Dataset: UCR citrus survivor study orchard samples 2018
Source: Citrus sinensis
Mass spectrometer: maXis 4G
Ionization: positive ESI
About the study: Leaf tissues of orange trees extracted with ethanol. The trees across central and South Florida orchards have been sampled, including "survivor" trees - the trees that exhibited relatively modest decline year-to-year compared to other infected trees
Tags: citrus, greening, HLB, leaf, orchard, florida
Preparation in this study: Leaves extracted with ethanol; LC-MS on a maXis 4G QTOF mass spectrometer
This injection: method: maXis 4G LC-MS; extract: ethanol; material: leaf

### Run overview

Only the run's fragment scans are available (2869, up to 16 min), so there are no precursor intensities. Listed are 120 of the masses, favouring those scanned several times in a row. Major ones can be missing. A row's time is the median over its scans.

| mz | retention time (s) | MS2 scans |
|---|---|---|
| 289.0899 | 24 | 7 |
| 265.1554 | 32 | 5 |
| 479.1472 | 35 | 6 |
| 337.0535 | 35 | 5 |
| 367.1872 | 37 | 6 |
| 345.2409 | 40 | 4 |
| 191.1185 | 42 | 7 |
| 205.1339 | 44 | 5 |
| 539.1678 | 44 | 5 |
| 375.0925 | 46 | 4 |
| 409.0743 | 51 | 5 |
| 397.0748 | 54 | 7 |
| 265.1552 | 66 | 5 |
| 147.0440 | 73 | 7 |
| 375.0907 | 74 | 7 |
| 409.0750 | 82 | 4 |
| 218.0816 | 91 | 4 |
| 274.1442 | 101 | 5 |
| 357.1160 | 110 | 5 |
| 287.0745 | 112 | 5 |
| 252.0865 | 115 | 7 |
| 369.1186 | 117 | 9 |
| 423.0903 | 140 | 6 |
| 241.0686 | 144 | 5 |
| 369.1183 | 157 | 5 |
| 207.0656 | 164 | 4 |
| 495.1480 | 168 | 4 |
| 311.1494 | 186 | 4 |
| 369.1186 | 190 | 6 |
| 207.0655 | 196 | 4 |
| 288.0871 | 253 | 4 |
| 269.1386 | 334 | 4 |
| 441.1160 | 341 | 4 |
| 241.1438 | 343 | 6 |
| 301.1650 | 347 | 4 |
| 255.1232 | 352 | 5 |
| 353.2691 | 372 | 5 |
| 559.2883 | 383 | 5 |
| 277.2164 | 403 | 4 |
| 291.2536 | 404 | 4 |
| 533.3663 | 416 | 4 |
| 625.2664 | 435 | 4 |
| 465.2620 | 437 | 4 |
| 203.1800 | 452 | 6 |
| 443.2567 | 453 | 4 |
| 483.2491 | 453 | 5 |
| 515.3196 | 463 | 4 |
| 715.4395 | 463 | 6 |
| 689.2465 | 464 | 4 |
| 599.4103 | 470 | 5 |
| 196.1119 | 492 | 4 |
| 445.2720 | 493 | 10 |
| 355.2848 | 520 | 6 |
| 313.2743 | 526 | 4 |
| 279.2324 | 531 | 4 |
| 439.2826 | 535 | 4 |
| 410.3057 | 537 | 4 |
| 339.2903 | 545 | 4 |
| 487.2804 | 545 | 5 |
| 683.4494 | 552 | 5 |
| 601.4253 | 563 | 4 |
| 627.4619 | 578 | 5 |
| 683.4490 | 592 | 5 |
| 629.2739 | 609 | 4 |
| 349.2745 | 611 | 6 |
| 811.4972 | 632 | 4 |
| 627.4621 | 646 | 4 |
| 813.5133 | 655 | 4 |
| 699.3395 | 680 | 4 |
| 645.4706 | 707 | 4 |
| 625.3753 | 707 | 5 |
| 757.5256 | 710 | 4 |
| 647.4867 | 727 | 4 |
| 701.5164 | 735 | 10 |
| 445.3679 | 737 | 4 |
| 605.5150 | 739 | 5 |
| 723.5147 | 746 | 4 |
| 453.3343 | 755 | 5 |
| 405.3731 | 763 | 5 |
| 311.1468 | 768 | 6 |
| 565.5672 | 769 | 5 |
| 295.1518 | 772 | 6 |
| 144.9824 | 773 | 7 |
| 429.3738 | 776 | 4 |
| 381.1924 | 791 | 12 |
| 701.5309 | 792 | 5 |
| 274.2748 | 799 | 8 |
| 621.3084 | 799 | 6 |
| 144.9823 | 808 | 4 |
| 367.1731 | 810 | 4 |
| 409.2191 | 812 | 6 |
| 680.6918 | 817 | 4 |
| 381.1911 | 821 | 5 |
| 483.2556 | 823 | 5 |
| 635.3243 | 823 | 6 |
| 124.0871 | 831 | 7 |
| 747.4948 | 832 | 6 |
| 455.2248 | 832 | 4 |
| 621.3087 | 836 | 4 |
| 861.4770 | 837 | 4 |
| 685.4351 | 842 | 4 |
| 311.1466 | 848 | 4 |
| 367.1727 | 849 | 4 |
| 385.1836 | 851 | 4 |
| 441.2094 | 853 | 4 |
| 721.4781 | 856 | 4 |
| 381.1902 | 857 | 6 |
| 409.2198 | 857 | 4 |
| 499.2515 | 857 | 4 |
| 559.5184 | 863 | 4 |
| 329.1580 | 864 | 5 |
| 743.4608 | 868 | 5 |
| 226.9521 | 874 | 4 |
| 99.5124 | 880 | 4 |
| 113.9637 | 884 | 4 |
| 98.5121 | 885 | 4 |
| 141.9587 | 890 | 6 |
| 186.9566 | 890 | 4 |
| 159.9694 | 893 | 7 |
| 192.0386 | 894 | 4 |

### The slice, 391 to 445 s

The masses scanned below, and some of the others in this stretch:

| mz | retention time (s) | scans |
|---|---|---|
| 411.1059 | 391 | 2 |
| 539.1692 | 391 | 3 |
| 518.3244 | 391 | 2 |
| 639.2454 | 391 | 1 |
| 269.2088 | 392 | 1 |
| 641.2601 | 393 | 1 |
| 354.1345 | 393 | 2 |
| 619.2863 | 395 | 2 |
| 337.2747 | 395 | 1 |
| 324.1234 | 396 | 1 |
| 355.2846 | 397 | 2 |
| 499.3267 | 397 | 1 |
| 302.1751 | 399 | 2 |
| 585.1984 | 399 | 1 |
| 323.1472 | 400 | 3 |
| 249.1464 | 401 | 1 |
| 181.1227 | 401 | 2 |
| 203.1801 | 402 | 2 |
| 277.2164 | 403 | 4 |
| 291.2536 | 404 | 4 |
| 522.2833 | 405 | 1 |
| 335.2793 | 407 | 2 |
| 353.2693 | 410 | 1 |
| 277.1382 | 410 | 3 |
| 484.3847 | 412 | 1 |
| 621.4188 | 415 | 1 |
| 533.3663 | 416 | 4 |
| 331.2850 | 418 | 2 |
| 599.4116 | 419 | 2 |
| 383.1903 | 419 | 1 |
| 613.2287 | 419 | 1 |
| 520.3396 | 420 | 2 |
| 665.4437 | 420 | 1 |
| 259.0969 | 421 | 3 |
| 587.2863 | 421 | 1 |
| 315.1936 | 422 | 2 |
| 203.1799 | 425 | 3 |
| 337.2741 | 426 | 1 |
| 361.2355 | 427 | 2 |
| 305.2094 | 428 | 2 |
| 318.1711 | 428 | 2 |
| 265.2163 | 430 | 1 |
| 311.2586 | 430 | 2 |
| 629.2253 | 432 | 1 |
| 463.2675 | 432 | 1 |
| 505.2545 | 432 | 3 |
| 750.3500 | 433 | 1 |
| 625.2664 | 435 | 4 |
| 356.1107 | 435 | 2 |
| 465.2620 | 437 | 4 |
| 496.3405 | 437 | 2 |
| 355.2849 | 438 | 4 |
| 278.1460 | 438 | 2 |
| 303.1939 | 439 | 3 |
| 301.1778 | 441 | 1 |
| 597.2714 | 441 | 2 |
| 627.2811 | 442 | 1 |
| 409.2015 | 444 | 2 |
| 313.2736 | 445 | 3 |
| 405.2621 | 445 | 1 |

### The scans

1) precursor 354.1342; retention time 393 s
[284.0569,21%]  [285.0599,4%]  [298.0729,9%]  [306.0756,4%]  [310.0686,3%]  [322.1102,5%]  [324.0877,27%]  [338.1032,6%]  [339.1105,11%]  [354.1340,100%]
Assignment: Ion formula C20H20NO5+; adduct and structure open. Confidence 1.00.
Annotated peaks: 306.0756: C18H12NO4+; 324.0877: C18H14NO5+ (C2H6 lost); 338.1032: C19H16NO5+ (CH4 lost); 339.1105: C19H17NO5+•; 354.1340: C20H20NO5+ precursor

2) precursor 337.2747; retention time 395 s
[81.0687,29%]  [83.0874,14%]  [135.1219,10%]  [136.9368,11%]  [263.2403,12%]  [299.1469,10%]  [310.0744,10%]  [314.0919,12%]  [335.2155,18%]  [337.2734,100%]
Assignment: Tentative composition C21H37O3+. This scan alone may not settle the call.

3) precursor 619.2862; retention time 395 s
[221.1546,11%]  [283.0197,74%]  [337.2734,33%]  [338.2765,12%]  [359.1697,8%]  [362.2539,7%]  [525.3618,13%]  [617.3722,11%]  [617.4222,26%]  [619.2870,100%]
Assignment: Probably LPI 18:2, C27H49O12P, as [M+Na]+. Confidence 0.75.
Annotated peaks: 221.1546: C14H21O2+; 283.0197: C6H13NaO9P+; 337.2734: C21H37O3+; 359.1697: C17H27O8+; 619.2870: C27H49NaO12P+ precursor

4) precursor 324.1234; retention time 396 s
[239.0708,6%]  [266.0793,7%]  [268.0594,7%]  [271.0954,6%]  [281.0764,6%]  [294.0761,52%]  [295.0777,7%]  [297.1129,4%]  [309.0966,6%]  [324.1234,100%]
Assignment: Ion formula C19H18NO4+; adduct and structure open. Confidence 0.96.
Annotated peaks: 239.0708: C15H11O3+ (C4H7NO lost); 294.0761: C17H12NO4+ (C2H6 lost); 297.1129: C18H17O4+ (HCN lost); 324.1234: C19H18NO4+ precursor

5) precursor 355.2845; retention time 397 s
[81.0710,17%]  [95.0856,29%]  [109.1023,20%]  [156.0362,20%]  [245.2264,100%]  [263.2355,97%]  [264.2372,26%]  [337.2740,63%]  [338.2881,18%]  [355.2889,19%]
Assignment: Probably MG 18:2, C21H38O4, as [M+H]+.

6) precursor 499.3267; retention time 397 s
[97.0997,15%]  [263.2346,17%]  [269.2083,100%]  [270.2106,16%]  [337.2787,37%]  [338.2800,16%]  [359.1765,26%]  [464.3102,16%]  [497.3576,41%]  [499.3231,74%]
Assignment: Unknown.

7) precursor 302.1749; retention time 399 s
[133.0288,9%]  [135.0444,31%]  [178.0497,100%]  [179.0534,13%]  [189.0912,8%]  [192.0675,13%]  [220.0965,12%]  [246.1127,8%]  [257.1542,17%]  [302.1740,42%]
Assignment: Likely formula C18H23NO3 ([M+H]+, ion C18H24NO3+). Confidence 0.98.
Annotated peaks: 133.0288: C8H5O2+; 135.0444: C8H7O2+; 178.0497: C9H8NO3+; 189.0912: C12H13O2+; 220.0965: C12H14NO3+ (C6H10 lost); 246.1127: C14H16NO3+ (C4H8 lost); 257.1542: C17H21O2+ (CH3NO lost); 302.1740: C18H24NO3+ precursor

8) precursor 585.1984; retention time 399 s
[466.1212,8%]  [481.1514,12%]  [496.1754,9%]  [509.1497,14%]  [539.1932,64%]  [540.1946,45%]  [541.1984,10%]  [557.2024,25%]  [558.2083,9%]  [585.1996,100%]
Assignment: Precursor loses CO to 557.2024, CH2O2 to 539.1932.

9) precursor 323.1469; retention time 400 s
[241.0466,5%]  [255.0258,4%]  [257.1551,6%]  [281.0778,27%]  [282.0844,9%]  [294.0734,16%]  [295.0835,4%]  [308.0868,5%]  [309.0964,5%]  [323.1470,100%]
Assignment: No annotation.

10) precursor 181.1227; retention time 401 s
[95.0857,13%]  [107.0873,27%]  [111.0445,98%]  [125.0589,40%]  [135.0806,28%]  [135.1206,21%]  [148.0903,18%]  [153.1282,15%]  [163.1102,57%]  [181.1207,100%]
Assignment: Precursor loses CO to 153.1282, C2H6O to 135.0806, C4H8 to 125.0589. Low-mass fragments fit 135.0806 C9H11O+, 111.0445 C6H7O2+, 95.0857 C7H11+.

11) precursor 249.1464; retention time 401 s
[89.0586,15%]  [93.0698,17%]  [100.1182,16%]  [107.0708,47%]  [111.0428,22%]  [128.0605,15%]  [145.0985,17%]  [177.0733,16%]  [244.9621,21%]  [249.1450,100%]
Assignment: Ion formula C13H22NaO3+; adduct and structure open. This ion alone may not settle the call.

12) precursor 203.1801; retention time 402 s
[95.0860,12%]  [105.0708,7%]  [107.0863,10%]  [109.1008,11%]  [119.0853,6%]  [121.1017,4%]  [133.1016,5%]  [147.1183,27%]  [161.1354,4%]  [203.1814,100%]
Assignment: Precursor loses C4H8 to 147.1183. Low-mass fragments fit 133.1016 C10H13+, 121.1017 C9H13+, 119.0853 C9H11+, 109.1008 C8H13+, 95.0860 C7H11+.

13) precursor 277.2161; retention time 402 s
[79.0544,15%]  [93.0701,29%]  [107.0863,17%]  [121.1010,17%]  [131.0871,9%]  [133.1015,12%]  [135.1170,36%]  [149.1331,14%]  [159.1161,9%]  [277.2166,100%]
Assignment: Ion formula C18H29O2+; adduct and structure open. Confidence 1.00.
Annotated peaks: 79.0544: C6H7+; 93.0701: C7H9+; 107.0863: C8H11+; 121.1010: C9H13+; 133.1015: C10H13+; 135.1170: C10H15+; 149.1331: C11H17+; 159.1161: C12H15+; 277.2166: C18H29O2+ precursor

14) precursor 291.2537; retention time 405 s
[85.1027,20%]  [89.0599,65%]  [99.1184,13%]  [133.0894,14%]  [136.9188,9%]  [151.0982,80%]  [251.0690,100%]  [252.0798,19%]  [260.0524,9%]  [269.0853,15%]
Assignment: Likely formula C16H34O4 ([M+H]+, ion C16H35O4+). Much of the strong signal is not assigned to this ion.

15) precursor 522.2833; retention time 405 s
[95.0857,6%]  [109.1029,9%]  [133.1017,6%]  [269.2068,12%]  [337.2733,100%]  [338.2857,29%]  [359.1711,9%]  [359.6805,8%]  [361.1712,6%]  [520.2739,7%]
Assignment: Tentative composition C24H45NO9P+. Confidence 0.82. Class: Glycerophospholipids.
Annotated peaks: 95.0857: C7H11+; 133.1017: C10H13+; 337.2733: C21H37O3+

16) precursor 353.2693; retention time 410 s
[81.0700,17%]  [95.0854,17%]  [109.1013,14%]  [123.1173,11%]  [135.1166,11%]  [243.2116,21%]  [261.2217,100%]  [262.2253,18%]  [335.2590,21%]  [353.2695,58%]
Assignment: Ion formula C21H37O4+; adduct and structure open. Confidence 1.00.
Annotated peaks: 81.0700: C6H9+; 95.0854: C7H11+; 109.1013: C8H13+; 123.1173: C9H15+; 135.1166: C10H15+; 243.2116: C18H27+; 261.2217: C18H29O+ (C3H8O3 lost); 335.2590: C21H35O3+ (H2O lost); 353.2695: C21H37O4+ precursor

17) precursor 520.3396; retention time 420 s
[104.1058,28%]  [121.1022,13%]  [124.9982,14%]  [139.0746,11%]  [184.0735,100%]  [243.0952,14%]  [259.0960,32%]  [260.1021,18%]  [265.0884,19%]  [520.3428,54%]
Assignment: Lipid: LPC 18:2 (C26H50NO7P, [M+H]+).
Annotated peaks: 121.1022: C9H13+; 139.0746: C8H11O2+; 184.0735: C5H15NO4P+; 259.0960: C15H15O4+; 520.3428: C26H51NO7P+ precursor

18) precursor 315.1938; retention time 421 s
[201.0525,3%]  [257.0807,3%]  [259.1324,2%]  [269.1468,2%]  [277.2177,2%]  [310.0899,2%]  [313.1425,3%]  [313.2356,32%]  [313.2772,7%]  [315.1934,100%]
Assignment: Ion formula C18H28NaO3+; adduct and structure open. This ion alone may not settle the call.

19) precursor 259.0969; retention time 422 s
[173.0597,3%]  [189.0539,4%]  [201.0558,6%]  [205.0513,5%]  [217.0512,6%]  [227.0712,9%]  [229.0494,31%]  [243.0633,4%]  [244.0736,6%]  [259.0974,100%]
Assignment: Tentative composition C15H15O4+. Possibly formed in the source. Confidence 0.60.
Annotated peaks: 173.0597: C11H9O2+ (C4H6O2 lost); 189.0539: C11H9O3+ (C4H6O lost); 227.0712: C14H11O3+ (CH4O lost); 229.0494: C13H9O4+ (C2H6 lost); 244.0736: C14H12O4+•; 259.0974: C15H15O4+ precursor

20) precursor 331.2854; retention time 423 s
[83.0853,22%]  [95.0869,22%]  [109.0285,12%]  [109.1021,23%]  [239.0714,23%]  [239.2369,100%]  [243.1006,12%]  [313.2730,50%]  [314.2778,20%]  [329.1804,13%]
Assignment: Likely formula C19H38O4 ([M+H]+, ion C19H39O4+). Confidence 0.79.
Annotated peaks: 83.0853: C6H11+; 109.1021: C8H13+; 239.2369: C16H31O+ (C3H8O3 lost); 313.2730: C19H37O3+ (H2O lost)

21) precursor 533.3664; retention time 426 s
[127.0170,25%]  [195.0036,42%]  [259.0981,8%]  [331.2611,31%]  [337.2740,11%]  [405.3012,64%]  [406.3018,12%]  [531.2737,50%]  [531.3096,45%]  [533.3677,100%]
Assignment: Tentative composition C26H54NaO9+. This ion alone may not settle the call.

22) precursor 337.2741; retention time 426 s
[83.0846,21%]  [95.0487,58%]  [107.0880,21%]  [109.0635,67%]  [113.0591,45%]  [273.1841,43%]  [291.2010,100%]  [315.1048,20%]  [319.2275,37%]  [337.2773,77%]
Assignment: Not annotated.

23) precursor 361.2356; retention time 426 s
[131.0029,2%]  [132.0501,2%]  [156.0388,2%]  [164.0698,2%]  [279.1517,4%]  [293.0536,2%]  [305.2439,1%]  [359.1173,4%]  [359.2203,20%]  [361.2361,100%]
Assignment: Tentative composition C20H34NaO4+.

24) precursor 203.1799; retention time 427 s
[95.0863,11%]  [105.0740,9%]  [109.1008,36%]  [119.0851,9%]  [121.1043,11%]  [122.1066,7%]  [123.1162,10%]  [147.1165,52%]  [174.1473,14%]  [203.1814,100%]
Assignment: Precursor loses C4H8 to 147.1165. Low-mass fragments fit 147.1165 C11H15+, 119.0851 C9H11+, 109.1008 C8H13+.

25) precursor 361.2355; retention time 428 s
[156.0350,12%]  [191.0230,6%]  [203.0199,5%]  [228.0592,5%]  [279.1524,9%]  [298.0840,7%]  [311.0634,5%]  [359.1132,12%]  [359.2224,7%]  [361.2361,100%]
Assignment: Tentative composition C20H34NaO4+. This scan alone may not settle the call.

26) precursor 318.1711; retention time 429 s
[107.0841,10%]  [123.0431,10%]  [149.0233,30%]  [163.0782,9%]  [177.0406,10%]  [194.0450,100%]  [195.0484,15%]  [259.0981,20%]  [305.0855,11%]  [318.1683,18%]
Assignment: Tentative composition C18H24NO4+. Confidence 0.52.
Annotated peaks: 149.0233: C8H5O3+; 194.0450: C9H8NO4+; 318.1683: C18H24NO4+ precursor

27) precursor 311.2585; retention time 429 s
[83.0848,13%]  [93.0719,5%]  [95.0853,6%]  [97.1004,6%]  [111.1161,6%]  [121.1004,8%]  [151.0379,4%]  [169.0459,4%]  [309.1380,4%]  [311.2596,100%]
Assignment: Ion formula C19H35O3+; adduct and structure open.

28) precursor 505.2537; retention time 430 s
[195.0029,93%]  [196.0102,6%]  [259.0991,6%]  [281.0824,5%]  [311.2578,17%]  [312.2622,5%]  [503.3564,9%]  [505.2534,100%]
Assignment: Likely formula C22H43O9P ([M+Na]+, ion C22H43NaO9P+). Confidence 0.90.
Annotated peaks: 195.0029: C3H9NaO6P+; 311.2578: C19H35O3+; 505.2534: C22H43NaO9P+ precursor

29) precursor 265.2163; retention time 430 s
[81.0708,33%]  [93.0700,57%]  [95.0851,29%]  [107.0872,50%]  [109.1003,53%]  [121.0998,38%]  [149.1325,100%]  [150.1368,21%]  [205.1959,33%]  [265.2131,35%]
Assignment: Tentative composition C17H29O2+. This scan alone may not settle the call. Confidence 0.88.
Ranked candidates for C17H28O2 [M+H]+: 3,7,11-Trimethyl-2,6,10-dodecatrienyl acetate, CC(=O)OCC=C(C)CCC=C(C)CCC=C(C)C: 27%; something else: 73%
Annotated peaks: 81.0708: C6H9+; 93.0700: C7H9+; 95.0851: C7H11+; 109.1003: C8H13+; 149.1325: C11H17+; 205.1959: C15H25+ (C2H4O2 lost)

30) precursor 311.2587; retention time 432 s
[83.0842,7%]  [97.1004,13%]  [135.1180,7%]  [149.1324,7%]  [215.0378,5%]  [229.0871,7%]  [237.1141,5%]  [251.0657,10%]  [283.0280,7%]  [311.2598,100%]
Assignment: Ion formula C19H35O3+; adduct and structure open.

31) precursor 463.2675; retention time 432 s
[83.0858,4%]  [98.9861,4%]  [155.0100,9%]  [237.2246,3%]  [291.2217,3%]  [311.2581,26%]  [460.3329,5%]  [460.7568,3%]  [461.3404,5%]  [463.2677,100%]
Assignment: Tentative composition C24H40NaO7+. This scan alone may not settle the call. Confidence 0.78.
Annotated peaks: 83.0858: C6H11+; 311.2581: C19H35O3+; 463.2677: C24H40NaO7+ precursor

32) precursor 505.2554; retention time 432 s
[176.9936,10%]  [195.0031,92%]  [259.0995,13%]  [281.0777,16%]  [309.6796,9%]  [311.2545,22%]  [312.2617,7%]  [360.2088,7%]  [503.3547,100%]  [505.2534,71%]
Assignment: Tentative composition C22H43NaO9P+. This scan alone may not settle the call.

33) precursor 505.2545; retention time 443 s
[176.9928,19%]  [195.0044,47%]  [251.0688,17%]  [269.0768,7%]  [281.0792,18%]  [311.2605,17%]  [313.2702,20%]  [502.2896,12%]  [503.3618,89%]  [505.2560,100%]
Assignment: Tentative composition C22H43NaO9P+.

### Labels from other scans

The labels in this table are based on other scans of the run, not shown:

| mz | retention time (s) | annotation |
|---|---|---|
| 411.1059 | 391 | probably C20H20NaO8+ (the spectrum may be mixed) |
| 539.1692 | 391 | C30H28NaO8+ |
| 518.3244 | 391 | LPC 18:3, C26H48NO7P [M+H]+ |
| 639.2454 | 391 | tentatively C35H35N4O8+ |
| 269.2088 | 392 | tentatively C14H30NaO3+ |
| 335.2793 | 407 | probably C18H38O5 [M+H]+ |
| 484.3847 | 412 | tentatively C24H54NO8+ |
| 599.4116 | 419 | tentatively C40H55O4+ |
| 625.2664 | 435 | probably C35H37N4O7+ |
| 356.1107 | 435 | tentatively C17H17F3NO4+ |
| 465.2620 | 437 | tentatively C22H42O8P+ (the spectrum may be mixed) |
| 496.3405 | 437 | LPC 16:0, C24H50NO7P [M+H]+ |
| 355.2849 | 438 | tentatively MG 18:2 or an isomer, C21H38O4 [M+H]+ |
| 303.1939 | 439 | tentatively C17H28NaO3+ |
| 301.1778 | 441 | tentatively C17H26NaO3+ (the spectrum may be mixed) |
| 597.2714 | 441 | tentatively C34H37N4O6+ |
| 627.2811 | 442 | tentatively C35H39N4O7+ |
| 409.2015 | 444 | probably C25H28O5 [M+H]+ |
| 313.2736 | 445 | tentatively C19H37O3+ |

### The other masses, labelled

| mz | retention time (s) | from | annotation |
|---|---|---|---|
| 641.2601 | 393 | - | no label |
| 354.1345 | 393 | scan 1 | C20H20NO5+ |
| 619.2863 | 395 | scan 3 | likely LPI 18:2, C27H49O12P [M+Na]+ |
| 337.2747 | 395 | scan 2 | tentatively C21H37O3+ |
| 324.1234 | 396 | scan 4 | C19H18NO4+ |
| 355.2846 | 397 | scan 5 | likely MG 18:2, C21H38O4 [M+H]+ |
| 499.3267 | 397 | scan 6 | no label |
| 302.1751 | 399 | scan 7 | probably C18H23NO3 [M+H]+ |
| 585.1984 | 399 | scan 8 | no label |
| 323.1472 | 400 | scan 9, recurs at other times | no label (perhaps background, or a peak's tail) |
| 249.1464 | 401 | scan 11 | probably C13H22NaO3+ |
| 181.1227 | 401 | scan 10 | no label |
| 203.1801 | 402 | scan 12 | no label |
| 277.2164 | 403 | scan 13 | C18H29O2+ |
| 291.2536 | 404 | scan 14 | probably C16H34O4 [M+H]+ (the spectrum may be mixed) |
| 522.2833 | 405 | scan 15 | tentatively C24H45NO9P+ |
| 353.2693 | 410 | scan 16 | C21H37O4+ |
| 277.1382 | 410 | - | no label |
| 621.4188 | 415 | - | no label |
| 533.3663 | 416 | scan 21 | tentatively C26H54NaO9+ |
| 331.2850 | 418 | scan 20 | probably C19H38O4 [M+H]+ |
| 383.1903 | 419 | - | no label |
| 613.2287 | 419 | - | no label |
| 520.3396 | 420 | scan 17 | LPC 18:2, C26H50NO7P [M+H]+ |
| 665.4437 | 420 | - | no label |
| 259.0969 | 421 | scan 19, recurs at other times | tentatively C15H15O4+ (perhaps background, or a peak's tail) |
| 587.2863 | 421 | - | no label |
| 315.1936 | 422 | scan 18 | probably C18H28NaO3+ |
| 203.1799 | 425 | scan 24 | no label |
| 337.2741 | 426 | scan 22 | no label |
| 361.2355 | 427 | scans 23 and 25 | tentatively C20H34NaO4+ |
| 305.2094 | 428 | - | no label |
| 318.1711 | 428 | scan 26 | tentatively C18H24NO4+ |
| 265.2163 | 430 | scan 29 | tentatively C17H29O2+ |
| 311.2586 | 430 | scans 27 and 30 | probably C19H35O3+ |
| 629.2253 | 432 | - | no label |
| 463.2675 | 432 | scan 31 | tentatively C24H40NaO7+ |
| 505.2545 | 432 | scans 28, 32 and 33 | probably C22H43O9P [M+Na]+ |
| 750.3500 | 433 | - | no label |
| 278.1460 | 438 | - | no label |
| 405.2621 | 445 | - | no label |